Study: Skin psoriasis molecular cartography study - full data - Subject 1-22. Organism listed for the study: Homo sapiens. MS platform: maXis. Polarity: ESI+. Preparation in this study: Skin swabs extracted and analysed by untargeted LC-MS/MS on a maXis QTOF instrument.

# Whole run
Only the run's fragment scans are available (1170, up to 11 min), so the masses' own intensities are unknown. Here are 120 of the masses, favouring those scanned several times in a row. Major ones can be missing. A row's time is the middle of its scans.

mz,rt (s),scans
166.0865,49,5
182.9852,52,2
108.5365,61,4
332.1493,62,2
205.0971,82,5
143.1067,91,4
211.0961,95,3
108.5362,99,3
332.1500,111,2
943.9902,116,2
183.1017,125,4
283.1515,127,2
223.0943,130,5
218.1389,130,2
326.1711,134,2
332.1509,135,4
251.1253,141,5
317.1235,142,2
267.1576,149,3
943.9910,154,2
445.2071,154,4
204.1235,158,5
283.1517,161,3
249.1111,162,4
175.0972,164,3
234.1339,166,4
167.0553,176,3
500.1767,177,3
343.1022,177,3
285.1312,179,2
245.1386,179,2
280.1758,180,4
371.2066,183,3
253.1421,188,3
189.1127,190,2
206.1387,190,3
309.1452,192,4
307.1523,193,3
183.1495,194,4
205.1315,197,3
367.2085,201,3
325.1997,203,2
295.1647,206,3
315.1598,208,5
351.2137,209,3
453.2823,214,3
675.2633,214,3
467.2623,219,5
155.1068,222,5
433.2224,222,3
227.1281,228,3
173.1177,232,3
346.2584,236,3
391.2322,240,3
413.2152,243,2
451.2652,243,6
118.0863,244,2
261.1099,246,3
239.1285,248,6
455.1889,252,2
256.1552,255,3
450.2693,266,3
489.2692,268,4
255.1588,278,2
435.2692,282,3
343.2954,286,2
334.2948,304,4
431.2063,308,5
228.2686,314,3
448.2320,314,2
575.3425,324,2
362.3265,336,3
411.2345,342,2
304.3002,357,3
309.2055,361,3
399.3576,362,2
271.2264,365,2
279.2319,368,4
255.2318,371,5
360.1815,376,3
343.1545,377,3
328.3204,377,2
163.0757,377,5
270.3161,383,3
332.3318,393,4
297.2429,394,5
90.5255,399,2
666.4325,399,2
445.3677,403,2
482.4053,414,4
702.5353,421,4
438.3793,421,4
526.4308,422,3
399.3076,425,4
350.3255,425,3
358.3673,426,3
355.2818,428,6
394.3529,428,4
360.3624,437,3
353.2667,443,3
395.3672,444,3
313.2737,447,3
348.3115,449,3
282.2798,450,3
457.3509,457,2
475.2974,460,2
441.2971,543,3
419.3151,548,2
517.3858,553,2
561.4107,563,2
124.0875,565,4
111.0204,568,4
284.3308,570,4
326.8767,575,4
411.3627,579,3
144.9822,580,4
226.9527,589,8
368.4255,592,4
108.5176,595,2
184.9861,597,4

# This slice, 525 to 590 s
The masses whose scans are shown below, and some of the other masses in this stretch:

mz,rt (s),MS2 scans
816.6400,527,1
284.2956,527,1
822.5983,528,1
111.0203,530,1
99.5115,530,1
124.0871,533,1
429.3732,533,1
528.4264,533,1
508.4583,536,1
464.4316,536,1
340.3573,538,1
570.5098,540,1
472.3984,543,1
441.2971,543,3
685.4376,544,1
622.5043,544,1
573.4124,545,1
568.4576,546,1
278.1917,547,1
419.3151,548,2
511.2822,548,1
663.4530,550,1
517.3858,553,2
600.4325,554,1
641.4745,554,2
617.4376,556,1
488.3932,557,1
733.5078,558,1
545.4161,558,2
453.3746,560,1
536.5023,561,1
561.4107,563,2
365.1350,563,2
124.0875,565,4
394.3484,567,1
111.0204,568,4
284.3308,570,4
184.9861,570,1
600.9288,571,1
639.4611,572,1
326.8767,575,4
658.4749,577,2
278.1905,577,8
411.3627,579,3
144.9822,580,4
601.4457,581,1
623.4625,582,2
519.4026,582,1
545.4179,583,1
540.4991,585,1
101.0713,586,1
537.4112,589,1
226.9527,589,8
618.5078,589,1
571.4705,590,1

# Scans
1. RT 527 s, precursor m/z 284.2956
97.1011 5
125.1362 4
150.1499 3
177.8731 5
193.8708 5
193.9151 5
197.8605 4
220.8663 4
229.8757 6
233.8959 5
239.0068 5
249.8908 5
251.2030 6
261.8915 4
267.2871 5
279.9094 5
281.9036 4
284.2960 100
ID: Tentative composition C18H38NO+. A better scan would help confirm this.

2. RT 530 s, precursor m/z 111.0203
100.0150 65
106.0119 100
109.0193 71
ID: Tentative composition C2H8O3P+. A better scan would help confirm this. Some main peaks are unassigned, so the spectrum may be mixed.

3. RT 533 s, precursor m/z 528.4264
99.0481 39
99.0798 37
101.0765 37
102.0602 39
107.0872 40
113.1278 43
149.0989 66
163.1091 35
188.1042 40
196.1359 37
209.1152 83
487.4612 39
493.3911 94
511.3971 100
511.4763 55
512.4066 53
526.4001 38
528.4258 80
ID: Tentative composition C30H58NO6+. Some main peaks are unassigned, so the spectrum may be mixed.

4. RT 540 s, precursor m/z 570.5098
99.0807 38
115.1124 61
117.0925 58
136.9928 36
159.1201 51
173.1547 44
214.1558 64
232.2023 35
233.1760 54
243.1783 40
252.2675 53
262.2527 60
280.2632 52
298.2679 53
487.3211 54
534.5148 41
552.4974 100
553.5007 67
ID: Tentative composition C34H68NO5+.

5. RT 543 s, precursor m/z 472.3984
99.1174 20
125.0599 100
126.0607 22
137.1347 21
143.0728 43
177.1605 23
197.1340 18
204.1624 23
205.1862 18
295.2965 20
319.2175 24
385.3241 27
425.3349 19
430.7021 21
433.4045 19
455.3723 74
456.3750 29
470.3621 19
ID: Precursor loses NH3 to 455.3723. Low-mass fragments fit 99.1174 C7H15+. Ranked ion formulas (unconfirmed): C27H54NO5+, score 0.17.

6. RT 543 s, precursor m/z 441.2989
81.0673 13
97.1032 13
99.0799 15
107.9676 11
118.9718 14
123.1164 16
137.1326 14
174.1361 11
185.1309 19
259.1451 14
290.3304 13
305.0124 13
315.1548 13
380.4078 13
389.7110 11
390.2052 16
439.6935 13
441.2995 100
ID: Tentative composition C26H42NaO4+. Another ion of the same compound would help confirm this.

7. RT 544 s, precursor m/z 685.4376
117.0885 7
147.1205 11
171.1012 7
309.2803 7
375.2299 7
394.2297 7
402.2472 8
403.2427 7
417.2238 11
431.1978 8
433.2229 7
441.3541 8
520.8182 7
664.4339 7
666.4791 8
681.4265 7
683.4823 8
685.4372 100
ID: Tentative composition C42H63NaO4P+. Another ion of the same compound would help confirm this.

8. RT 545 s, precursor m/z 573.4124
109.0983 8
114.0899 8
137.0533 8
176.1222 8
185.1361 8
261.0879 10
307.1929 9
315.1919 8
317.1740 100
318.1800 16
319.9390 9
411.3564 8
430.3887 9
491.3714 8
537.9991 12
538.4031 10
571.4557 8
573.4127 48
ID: Ion C33H58NaO6+, likely [M+Na]+ of C33H58O6; structure open. A better scan would help confirm this.
Fragment ions: 573.4127 = C33H58NaO6+ (precursor); 411.3564 = C27H48NaO+ loss of C6H10O5; 317.1740 = C17H26NaO4+; 315.1919 = C18H28NaO3+

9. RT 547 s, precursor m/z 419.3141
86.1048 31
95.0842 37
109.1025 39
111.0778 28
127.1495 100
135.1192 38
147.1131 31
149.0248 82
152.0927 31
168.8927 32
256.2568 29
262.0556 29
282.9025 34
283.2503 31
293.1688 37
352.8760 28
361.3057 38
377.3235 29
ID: Tentative composition C26H43O4+. Some main peaks are unassigned, so the spectrum may be mixed.

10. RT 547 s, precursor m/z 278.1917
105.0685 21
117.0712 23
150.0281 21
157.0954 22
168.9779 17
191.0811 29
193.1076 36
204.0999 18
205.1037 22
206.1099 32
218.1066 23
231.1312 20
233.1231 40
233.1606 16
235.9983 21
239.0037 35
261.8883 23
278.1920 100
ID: Tentative composition C20H24N+. A better scan would help confirm this. Some main peaks are unassigned, so the spectrum may be mixed.

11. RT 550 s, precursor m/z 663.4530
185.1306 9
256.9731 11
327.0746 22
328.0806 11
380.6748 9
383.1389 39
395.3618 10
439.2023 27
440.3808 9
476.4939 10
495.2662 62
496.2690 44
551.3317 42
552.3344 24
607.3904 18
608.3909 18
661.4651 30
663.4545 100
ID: [M+H]+ of C42H63O4P; best candidate, uncertain: Tris(2,4-di-tert-butylphenyl)phosphate, CC(C)(C)c1ccc(OP(=O)(Oc2ccc(C(C)(C)C)cc2C(C)(C)C)Oc2ccc(C(C)(C)C)cc2C(C)(C)C)c(C(C)(C)C)c1.

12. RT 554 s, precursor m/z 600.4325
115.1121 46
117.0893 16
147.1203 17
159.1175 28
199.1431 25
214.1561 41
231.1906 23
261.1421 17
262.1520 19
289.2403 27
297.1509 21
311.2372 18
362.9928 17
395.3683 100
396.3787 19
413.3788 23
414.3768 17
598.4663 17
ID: Low-mass fragments fit 159.1175 C12H15+.

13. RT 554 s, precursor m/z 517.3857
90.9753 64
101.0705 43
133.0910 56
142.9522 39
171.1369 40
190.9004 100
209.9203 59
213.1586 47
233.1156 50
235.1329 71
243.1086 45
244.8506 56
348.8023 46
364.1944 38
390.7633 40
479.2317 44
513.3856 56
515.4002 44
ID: Composition C30H54NaO5+; not identified further. A better scan would help confirm this. Some main peaks are unassigned, so the spectrum may be mixed.

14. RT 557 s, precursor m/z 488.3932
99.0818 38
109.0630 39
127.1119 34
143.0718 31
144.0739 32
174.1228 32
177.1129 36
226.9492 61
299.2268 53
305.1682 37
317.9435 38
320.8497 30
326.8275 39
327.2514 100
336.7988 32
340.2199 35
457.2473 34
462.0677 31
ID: Tentative composition C27H54NO6+. Some main peaks are unassigned, so the spectrum may be mixed.

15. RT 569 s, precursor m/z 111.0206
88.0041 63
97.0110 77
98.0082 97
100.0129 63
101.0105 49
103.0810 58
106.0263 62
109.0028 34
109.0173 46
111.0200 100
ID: Tentative composition C2H8O3P+. Some main peaks are unassigned, so the spectrum may be mixed.

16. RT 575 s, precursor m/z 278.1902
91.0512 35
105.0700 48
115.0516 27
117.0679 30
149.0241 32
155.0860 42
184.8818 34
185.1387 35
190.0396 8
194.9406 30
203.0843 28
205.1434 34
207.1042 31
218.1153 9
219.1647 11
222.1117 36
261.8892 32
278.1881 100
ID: Tentative composition C20H24N+. Some main peaks are unassigned, so the spectrum may be mixed.

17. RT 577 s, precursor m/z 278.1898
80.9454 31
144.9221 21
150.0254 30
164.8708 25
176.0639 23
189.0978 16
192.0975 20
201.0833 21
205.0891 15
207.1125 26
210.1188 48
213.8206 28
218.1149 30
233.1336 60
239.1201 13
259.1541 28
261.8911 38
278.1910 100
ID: Tentative composition C20H24N+. Some main peaks are unassigned, so the spectrum may be mixed.

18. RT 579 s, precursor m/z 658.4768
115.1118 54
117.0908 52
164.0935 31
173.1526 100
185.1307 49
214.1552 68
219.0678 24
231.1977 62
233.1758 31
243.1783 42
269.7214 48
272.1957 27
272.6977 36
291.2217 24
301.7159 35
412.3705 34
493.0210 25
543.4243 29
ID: Not annotated.

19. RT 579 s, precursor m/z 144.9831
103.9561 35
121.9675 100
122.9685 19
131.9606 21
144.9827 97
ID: Tentative composition C5H2N2NaS+. A better scan would help confirm this. Some main peaks are unassigned, so the spectrum may be mixed.

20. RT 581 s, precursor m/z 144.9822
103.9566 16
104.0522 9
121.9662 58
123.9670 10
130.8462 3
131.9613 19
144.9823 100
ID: Tentative composition C5H2N2NaS+. A better scan would help confirm this.

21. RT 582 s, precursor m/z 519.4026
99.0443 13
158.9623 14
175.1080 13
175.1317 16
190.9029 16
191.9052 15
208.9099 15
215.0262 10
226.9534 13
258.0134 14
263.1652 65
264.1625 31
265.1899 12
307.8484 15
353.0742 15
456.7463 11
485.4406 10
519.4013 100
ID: Tentative composition C32H55O5+. A better scan would help confirm this.

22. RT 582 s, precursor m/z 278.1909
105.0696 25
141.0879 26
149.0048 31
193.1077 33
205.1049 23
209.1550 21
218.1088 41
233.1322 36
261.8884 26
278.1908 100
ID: Tentative composition C20H24N+.

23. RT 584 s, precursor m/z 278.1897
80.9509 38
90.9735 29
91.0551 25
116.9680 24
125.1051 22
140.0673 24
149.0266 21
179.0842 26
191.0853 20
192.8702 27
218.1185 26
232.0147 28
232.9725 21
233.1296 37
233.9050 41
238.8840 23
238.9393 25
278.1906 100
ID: Tentative composition C20H24N+. Some main peaks are unassigned, so the spectrum may be mixed.

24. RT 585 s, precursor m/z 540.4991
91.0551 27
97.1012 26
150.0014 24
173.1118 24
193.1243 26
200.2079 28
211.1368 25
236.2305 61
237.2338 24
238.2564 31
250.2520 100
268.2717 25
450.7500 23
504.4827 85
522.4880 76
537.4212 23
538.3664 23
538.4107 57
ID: Composition C33H66NO4+; not identified further. Some main peaks are unassigned, so the spectrum may be mixed.

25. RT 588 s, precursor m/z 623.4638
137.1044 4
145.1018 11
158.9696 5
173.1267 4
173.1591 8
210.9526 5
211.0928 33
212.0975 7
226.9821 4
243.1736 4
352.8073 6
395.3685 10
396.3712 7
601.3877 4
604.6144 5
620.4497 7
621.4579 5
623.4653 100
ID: Tentative composition C38H64NaO5+. Another ion of the same compound would help confirm this.

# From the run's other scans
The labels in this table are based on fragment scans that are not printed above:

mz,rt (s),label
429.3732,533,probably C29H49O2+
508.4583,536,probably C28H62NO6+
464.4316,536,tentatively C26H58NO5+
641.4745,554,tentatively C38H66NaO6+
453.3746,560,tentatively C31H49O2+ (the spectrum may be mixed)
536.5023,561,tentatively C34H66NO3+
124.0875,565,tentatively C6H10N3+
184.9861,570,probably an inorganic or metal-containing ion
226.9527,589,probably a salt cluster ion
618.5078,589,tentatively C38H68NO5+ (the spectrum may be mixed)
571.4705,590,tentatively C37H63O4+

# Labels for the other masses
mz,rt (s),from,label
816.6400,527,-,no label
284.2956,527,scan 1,tentatively C18H38NO+
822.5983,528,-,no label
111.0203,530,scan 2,tentatively C2H8O3P+ (the spectrum may be mixed)
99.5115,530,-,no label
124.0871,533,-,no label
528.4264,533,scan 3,tentatively C30H58NO6+ (the spectrum may be mixed)
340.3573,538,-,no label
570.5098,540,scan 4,tentatively C34H68NO5+
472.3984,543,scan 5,no label
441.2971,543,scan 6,tentatively C26H42NaO4+
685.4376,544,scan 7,tentatively C42H63NaO4P+
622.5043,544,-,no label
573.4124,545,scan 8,probably C33H58O6 [M+Na]+
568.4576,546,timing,probably [M+NH4]+ of the molecule that gives 573.4124 (C33H58O6)
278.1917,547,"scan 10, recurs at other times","tentatively C20H24N+ (the spectrum may be mixed) (perhaps background, or a peak's tail)"
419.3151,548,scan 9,tentatively C26H43O4+ (the spectrum may be mixed)
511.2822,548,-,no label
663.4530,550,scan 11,"tentatively Tris(2,4-di-tert-butylphenyl)phosphate, C42H63O4P [M+H]+, usually a lab contaminant"
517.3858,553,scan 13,probably C30H54NaO5+ (the spectrum may be mixed)
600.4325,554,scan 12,no label
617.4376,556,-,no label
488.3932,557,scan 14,tentatively C27H54NO6+ (the spectrum may be mixed)
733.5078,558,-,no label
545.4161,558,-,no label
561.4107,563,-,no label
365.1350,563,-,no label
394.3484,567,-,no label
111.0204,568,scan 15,tentatively C2H8O3P+ (the spectrum may be mixed)
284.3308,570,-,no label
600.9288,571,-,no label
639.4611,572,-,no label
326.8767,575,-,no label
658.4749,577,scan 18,no label
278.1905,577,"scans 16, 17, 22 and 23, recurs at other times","tentatively C20H24N+ (the spectrum may be mixed) (perhaps background, or a peak's tail)"
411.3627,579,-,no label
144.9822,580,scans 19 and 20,tentatively C5H2N2NaS+ (the spectrum may be mixed)
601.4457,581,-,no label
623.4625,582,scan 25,tentatively C38H64NaO5+
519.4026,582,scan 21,tentatively C32H55O5+
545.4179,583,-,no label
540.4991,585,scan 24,probably C33H66NO4+ (the spectrum may be mixed)
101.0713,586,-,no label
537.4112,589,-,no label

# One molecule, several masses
- At 545 s, 2 masses probably come from one molecule, C33H58O6: 573.4124 [M+Na]+ and 568.4576 [M+NH4]+.